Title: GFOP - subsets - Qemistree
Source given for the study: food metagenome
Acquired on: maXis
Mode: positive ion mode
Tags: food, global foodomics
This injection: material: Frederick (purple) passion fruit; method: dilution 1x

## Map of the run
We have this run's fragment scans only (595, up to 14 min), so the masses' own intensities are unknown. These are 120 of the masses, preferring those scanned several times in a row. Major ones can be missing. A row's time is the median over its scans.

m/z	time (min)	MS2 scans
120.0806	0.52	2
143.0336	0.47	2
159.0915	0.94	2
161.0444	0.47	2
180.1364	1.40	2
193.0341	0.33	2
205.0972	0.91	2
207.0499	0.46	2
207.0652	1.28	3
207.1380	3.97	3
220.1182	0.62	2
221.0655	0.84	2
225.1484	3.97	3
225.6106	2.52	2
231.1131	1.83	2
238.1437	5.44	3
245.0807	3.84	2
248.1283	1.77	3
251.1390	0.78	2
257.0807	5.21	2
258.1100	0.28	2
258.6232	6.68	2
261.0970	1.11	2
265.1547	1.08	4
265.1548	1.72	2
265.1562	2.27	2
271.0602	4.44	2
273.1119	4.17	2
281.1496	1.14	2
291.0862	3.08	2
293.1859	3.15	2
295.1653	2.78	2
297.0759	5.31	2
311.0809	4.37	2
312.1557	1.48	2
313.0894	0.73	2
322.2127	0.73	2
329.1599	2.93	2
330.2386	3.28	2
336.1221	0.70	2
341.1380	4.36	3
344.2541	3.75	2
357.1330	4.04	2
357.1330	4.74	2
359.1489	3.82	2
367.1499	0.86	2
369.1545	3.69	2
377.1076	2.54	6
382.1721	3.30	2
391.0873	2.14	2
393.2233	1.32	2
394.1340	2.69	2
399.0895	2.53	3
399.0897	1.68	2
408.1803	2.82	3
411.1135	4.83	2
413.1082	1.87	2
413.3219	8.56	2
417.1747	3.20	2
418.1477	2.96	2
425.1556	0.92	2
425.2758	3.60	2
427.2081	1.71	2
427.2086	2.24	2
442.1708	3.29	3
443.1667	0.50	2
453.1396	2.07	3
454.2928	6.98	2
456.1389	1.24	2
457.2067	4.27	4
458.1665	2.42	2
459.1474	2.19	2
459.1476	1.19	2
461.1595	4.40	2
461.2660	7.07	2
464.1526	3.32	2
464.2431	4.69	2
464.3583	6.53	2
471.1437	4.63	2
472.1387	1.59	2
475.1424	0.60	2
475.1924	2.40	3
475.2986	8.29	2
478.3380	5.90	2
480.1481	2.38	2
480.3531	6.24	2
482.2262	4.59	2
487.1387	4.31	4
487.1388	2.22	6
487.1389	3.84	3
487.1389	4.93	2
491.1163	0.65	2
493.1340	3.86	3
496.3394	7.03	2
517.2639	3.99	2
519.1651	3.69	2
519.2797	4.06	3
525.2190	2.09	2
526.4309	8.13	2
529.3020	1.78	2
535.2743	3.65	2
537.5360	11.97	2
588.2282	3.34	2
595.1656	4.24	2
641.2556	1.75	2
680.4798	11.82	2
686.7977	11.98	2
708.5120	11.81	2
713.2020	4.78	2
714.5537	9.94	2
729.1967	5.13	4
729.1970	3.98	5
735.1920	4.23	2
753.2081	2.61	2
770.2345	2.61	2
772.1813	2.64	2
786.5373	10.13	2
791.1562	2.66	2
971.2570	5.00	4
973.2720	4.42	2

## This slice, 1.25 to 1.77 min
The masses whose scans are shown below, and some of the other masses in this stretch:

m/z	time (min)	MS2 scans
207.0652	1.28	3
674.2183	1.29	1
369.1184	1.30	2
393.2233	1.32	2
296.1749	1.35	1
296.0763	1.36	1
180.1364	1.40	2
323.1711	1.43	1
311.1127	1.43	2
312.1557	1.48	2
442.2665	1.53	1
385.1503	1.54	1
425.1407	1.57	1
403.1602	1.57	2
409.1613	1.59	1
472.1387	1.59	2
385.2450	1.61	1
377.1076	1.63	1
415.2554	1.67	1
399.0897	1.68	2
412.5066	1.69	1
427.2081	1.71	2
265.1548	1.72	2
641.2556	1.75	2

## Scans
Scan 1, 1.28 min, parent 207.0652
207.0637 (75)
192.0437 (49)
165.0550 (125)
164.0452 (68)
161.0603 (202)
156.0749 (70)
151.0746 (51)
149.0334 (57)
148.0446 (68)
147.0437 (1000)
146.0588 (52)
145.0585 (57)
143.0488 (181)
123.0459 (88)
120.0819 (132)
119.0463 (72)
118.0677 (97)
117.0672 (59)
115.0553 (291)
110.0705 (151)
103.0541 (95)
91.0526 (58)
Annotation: Candidate ion formulas, none certain: C11H11O4+ 0.41. Precursor loses C2H2O to 165.0550, CH2O2 to 161.0603, C2H4O2 to 147.0437, CH2O2 + H2O to 143.0488. Fragments with one fitting formula: 103.0541 C8H7+.

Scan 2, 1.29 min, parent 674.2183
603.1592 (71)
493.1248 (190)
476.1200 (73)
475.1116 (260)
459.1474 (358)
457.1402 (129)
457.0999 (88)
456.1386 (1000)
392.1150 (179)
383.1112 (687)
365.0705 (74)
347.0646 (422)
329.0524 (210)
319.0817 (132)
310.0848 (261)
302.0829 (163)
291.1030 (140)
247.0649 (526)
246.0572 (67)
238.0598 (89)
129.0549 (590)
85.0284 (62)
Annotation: Fragments with one fitting formula: 129.0549 C6H9O3+, 85.0284 C4H5O2+.

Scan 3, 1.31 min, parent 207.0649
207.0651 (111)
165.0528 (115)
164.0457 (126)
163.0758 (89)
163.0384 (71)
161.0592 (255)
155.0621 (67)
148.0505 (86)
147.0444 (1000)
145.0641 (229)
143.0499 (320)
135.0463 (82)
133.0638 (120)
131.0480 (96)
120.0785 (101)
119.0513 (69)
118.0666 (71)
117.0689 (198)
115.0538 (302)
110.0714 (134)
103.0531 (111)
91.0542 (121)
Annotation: Composition C11H11O4+; not identified further. Confidence 0.99.
Peaks:
- m/z 207.0651 C11H11O4+ (precursor)
- m/z 164.0457 C9H8O3+•
- m/z 163.0758 C10H11O2+ (CO2 lost)
- m/z 163.0384 C9H7O3+ (C2H4O lost)
- m/z 161.0592 C10H9O2+ (CH2O2 lost)
- m/z 147.0444 C9H7O2+ (C2H4O2 lost)
- m/z 145.0641 C10H9O+ (CH2O3 lost)
- m/z 143.0499 C10H7O+ (CH2O2 + H2O lost)
- m/z 133.0638 C9H9O+ (C2H2O3 lost)
- m/z 117.0689 C9H9+ (C2H2O4 lost)
- m/z 115.0538 C9H7+ (C2H4O4 lost)
- m/z 91.0542 C7H7+

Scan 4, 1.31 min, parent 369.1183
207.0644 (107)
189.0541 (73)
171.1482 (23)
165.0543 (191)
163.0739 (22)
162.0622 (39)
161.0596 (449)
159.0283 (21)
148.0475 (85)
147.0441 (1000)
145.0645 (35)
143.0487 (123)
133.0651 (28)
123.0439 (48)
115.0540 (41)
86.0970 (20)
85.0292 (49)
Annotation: Tentative composition C17H21O9+. Confidence 0.62.
Peaks:
- m/z 207.0644 C11H11O4+
- m/z 189.0541 C11H9O3+
- m/z 165.0543 C9H9O3+
- m/z 161.0596 C10H9O2+
- m/z 147.0441 C9H7O2+
- m/z 143.0487 C10H7O+
- m/z 123.0439 C7H7O2+
- m/z 115.0540 C9H7+
- m/z 85.0292 C4H5O2+

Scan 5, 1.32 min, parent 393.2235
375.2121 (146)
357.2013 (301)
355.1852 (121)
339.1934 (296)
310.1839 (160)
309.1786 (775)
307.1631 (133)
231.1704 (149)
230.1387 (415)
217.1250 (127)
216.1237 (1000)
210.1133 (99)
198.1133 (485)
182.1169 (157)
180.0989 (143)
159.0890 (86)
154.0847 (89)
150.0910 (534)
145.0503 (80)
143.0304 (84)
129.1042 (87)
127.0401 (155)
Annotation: Ion C17H33N2O8+, likely [M+H]+ of C17H32N2O8; structure open. Confidence 0.96. Class: Carboxylic acids and derivatives.
Peaks:
- m/z 375.2121 C17H31N2O7+ (H2O lost)
- m/z 357.2013 C17H29N2O6+ (2 H2O lost)
- m/z 231.1704 C11H23N2O3+
- m/z 230.1387 C11H20NO4+
- m/z 216.1237 C10H18NO4+
- m/z 182.1169 C10H16NO2+
- m/z 150.0910 C9H12NO+
- m/z 145.0503 C6H9O4+

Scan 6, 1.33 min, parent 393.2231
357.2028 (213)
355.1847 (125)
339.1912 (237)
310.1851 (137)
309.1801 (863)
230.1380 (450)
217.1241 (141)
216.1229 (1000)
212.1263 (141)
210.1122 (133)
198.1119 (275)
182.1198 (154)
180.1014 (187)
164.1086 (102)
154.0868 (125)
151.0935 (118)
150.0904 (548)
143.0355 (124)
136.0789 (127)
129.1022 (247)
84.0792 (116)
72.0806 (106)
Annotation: Ion C17H33N2O8+, likely [M+H]+ of C17H32N2O8; structure open. Confidence 0.95. Class: Carboxylic acids and derivatives.
Peaks:
- m/z 339.1912 C17H27N2O5+ (3 H2O lost)
- m/z 309.1801 C16H25N2O4+
- m/z 230.1380 C11H20NO4+
- m/z 216.1229 C10H18NO4+
- m/z 210.1122 C11H16NO3+
- m/z 198.1119 C10H16NO3+
- m/z 180.1014 C10H14NO2+
- m/z 154.0868 C8H12NO2+
- m/z 150.0904 C9H12NO+
- m/z 143.0355 C9H5NO+•
- m/z 129.1022 C6H13N2O+
- m/z 72.0806 C4H10N+

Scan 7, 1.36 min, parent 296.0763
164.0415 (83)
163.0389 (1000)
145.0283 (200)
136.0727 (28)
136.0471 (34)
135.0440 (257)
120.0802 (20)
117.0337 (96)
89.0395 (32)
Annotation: Composition C13H14NO7+; not identified further. Confidence 1.00. Class: Carboxylic acids and derivatives.
Peaks:
- m/z 163.0389 C9H7O3+
- m/z 145.0283 C9H5O2+
- m/z 135.0440 C8H7O2+
- m/z 117.0337 C8H5O+

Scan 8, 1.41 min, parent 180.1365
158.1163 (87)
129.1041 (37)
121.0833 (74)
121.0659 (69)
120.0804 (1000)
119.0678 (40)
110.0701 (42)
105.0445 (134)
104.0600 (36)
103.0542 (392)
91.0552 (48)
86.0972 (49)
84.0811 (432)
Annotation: Fragments with one fitting formula: 120.0804 C8H10N+, 84.0811 C5H10N+.

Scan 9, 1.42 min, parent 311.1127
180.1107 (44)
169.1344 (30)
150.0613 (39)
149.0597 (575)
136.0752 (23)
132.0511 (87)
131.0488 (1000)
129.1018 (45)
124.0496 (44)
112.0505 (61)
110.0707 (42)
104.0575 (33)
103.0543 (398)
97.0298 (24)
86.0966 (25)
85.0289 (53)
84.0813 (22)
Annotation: Ion C15H19O7+, likely [M+H]+ of C15H18O7; structure open. Confidence 0.95.
Peaks:
- m/z 149.0597 C9H9O2+
- m/z 131.0488 C9H7O+
- m/z 103.0543 C8H7+
- m/z 85.0289 C4H5O2+
Ranked candidates for C15H18O7 [M+H]+:
- 1-O-trans-cinnamoyl-beta-D-glucopyranose, O=C(C=Cc1ccccc1)OC1OC(CO)C(O)C(O)C1O: 0.13
- t-Cinnamoyl glucose, O=C(C=Cc1ccccc1)OCC1OC(O)C(O)C(O)C1O: 0.05
- other: 0.82

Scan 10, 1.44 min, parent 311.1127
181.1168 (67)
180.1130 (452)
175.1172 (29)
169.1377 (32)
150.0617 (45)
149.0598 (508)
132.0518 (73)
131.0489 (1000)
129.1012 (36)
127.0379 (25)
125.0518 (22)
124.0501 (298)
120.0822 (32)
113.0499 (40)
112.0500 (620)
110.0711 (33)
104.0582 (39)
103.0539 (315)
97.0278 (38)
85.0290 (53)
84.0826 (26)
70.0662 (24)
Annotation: Precursor loses C6H10O5 to 149.0598, C6H12O6 to 131.0489. Fragments with one fitting formula: 124.0501 C5H6N3O+, 112.0500 C4H6N3O+, 103.0539 C8H7+.

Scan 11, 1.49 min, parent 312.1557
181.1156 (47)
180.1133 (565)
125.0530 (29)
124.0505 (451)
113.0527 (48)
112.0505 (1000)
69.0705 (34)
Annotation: Candidate ion formulas, none certain: C14H22N3O5+ 0.16. Precursor loses C5H8O4 to 180.1133. Fragments with one fitting formula: 124.0505 C5H6N3O+, 112.0505 C4H6N3O+.

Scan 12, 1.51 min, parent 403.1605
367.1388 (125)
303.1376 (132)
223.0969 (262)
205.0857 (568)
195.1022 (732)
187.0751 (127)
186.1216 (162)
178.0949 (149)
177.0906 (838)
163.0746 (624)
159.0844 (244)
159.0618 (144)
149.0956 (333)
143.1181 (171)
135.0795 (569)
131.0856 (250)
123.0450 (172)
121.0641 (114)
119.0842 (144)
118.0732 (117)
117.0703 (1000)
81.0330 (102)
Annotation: Composition C18H27O10+; not identified further. Confidence 0.94.
Peaks:
- m/z 367.1388 C18H23O8+ (2 H2O lost)
- m/z 223.0969 C12H15O4+
- m/z 205.0857 C12H13O3+
- m/z 195.1022 C11H15O3+
- m/z 187.0751 C12H11O2+
- m/z 177.0906 C11H13O2+
- m/z 163.0746 C10H11O2+
- m/z 149.0956 C10H13O+
- m/z 135.0795 C9H11O+
- m/z 131.0856 C10H11+
- m/z 121.0641 C8H9O+
- m/z 117.0703 C9H9+
- m/z 81.0330 C5H5O+

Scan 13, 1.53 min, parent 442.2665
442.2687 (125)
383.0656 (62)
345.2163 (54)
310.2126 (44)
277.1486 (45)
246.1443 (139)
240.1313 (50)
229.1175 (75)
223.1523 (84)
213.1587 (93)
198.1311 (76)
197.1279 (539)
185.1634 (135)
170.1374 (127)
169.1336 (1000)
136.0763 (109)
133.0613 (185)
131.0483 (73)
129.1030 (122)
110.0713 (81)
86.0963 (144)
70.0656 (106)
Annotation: Ion C20H36N5O6+, likely [M+H]+ of C20H35N5O6; structure open. Confidence 0.92. Class: Polypeptides.
Peaks:
- m/z 442.2687 C20H36N5O6+ (precursor)
- m/z 310.2126 C16H28N3O3+
- m/z 246.1443 C10H20N3O4+
- m/z 229.1175 C10H17N2O4+
- m/z 213.1587 C11H21N2O2+
- m/z 197.1279 C10H17N2O2+
- m/z 169.1336 C9H17N2O+
- m/z 136.0763 C8H10NO+
- m/z 133.0613 C4H9N2O3+
- m/z 131.0483 C9H7O+
- m/z 129.1030 C6H13N2O+
- m/z 110.0713 C5H8N3+
- m/z 86.0963 C5H12N+
- m/z 70.0656 C4H8N+
Ranked candidates for C20H35N5O6 [M+H]+:
- CC(C)CC(NC(=O)C(NC(=O)C1CCCN1)C(C)C)C(=O)NC(CC(N)=O)C(=O)O (in silico): 0.07
- CCC(C)C(NC(=O)C(NC(=O)C1CCCN1)C(C)C)C(=O)NC(CC(N)=O)C(=O)O (in silico): 0.06
- other: 0.87

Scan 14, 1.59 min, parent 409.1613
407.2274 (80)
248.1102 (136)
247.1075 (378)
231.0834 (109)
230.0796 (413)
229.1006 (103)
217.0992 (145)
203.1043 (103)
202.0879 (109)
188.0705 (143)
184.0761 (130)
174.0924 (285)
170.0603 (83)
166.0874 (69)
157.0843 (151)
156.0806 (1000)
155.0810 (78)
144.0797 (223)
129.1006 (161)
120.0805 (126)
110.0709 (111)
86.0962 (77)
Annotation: Precursor loses C6H10O5 to 247.1075. Fragments with one fitting formula: 156.0806 C11H10N+, 155.0810 C7H11N2O2+, 120.0805 C8H10N+, 110.0709 C5H8N3+, 86.0962 C5H12N+.

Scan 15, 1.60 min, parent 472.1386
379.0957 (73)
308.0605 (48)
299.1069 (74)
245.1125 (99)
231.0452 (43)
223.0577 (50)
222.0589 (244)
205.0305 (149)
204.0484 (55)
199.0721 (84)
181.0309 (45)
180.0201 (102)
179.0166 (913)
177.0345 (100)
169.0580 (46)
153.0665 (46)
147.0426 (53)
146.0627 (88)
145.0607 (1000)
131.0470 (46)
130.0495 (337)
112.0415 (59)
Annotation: Fragments with one fitting formula: 145.0607 C5H9N2O3+, 130.0495 C5H8NO3+.

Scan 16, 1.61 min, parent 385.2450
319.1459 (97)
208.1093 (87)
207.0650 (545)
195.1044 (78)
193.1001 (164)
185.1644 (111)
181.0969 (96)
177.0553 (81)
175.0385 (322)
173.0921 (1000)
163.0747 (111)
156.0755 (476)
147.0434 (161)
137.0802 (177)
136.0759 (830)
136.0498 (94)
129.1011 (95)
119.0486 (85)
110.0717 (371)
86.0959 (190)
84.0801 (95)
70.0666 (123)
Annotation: Fragments with one fitting formula: 173.0921 C7H13N2O3+, 136.0759 C8H10NO+, 119.0486 C8H7O+, 86.0959 C5H12N+.

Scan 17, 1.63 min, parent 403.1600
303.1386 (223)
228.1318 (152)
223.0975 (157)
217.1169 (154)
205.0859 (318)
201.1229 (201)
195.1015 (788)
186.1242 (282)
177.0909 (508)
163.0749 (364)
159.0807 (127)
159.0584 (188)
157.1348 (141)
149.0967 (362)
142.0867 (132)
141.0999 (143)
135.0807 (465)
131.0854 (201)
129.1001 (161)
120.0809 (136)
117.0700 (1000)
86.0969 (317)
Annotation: Precursor loses C6H12O6 to 223.0975. Fragments with one fitting formula: 135.0807 C9H11O+, 131.0854 C10H11+, 120.0809 C8H10N+, 117.0700 C9H9+.

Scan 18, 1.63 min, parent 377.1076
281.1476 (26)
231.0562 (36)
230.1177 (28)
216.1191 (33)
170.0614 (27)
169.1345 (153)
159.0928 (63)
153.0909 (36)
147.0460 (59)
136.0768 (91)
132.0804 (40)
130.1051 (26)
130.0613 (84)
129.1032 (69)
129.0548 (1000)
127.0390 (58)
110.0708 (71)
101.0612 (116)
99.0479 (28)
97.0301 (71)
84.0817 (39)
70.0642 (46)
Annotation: Tentative composition C15H21O11+. Confidence 0.56.
Peaks:
- m/z 129.0548 C6H9O3+
- m/z 127.0390 C6H7O3+
Ranked candidates for C15H20O11 [M+H]+:
- Furaneol 4-(6-malonylglucoside), CC1=C(OC2OC(COC(=O)CC(=O)O)C(O)C(O)C2O)C(=O)C(C)O1: 0.18
- CC1=C(OC2OC(COC(=O)CC(=O)O)C(O)C(O)C2O)OC(C)C1=O: 0.03
- other: 0.79

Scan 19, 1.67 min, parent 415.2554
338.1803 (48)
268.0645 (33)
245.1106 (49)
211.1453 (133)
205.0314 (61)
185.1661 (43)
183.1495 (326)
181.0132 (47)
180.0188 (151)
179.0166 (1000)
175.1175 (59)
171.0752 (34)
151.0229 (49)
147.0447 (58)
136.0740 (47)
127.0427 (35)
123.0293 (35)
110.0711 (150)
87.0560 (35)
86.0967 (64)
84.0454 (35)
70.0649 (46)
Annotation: Fragments with one fitting formula: 110.0711 C5H8N3+, 86.0967 C5H12N+.

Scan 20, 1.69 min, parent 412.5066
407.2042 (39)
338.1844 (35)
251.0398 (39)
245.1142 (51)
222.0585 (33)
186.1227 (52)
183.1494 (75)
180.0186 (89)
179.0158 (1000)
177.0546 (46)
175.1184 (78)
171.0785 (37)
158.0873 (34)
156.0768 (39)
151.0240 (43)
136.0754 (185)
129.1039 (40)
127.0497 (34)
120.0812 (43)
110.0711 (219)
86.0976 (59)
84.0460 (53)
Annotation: Fragments with one fitting formula: 136.0754 C8H10NO+, 110.0711 C5H8N3+.

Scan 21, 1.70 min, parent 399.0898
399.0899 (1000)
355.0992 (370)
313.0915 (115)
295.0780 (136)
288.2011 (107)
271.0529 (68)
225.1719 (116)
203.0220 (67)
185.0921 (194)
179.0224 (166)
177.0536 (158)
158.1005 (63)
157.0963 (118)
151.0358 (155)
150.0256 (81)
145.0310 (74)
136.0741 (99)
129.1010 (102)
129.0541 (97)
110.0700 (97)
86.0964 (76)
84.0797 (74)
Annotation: Precursor loses CO2 to 355.0992. Fragments with one fitting formula: 129.0541 C6H9O3+, 86.0964 C5H12N+.

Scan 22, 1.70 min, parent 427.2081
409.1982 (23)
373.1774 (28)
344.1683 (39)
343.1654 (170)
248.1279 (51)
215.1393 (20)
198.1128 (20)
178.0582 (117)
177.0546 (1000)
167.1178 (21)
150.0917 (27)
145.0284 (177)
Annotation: Ion C20H31N2O8+, likely [M+H]+ of C20H30N2O8; structure open. Confidence 0.95. Class: Cinnamic acids and derivatives.
Peaks:
- m/z 343.1654 C19H23N2O4+
- m/z 248.1279 C14H18NO3+
- m/z 177.0546 C10H9O3+
- m/z 145.0284 C9H5O2+
Ranked candidates for C20H30N2O8 [M+H]+:
- COc1cc(C=CC(=O)NCCCCNCC(=O)C(O)C(O)C(O)CO)ccc1O (in silico): 0.21
- other: 0.79

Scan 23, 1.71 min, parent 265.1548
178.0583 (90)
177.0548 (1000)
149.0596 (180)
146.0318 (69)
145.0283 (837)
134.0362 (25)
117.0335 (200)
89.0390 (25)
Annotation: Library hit: Feruloylputrescine; C14H20N2O3; [M+H]+; COc1cc(C=CC(=O)NCCCCN)ccc1O.
Peaks:
- m/z 177.0548 C10H9O3+ feruloyl acylium
- m/z 149.0596 C9H9O2+
- m/z 145.0283 C9H5O2+
- m/z 117.0335 C8H5O+
- m/z 89.0390 C7H5+

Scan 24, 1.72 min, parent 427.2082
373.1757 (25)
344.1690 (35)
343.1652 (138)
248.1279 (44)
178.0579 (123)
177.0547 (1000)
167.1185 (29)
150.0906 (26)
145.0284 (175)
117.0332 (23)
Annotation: Ion C20H31N2O8+, likely [M+H]+ of C20H30N2O8; structure open. Confidence 0.95.
Peaks:
- m/z 343.1652 C19H23N2O4+
- m/z 248.1279 C14H18NO3+
- m/z 177.0547 C10H9O3+
- m/z 145.0284 C9H5O2+
Ranked candidates for C20H30N2O8 [M+H]+:
- COc1cc(C=CC(=O)NCCCCNCC(=O)C(O)C(O)C(O)CO)ccc1O (in silico): 0.21
- other: 0.79

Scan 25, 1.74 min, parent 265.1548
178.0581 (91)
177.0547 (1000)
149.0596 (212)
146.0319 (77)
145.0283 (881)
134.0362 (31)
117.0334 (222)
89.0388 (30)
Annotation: C14H20N2O3, seen as [M+H]+. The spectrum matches Feruloylputrescine, COc1cc(C=CC(=O)NCCCCN)ccc1O (MSI level 2).
Peaks:
- m/z 177.0547 C10H9O3+ feruloyl acylium
- m/z 149.0596 C9H9O2+
- m/z 145.0283 C9H5O2+
- m/z 117.0334 C8H5O+
- m/z 89.0388 C7H5+

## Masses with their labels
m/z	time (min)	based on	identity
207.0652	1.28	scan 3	C11H11O4+
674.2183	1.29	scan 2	unknown
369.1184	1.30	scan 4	tentatively C17H21O9+
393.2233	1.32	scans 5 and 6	probably C17H32N2O8 [M+H]+
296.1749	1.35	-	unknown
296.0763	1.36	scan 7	C13H14NO7+
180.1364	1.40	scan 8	unknown
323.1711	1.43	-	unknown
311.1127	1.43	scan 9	probably C15H18O7 [M+H]+
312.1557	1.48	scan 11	unknown
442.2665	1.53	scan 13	probably C20H35N5O6 [M+H]+
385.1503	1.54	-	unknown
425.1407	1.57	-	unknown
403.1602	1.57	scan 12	C18H27O10+
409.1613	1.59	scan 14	unknown
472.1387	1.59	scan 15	unknown
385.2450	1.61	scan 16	unknown
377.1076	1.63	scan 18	tentatively C15H21O11+
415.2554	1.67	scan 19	unknown
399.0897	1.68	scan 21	unknown
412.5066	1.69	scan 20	unknown
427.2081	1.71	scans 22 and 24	probably C20H30N2O8 [M+H]+
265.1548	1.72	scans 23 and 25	putatively Feruloylputrescine, C14H20N2O3 [M+H]+
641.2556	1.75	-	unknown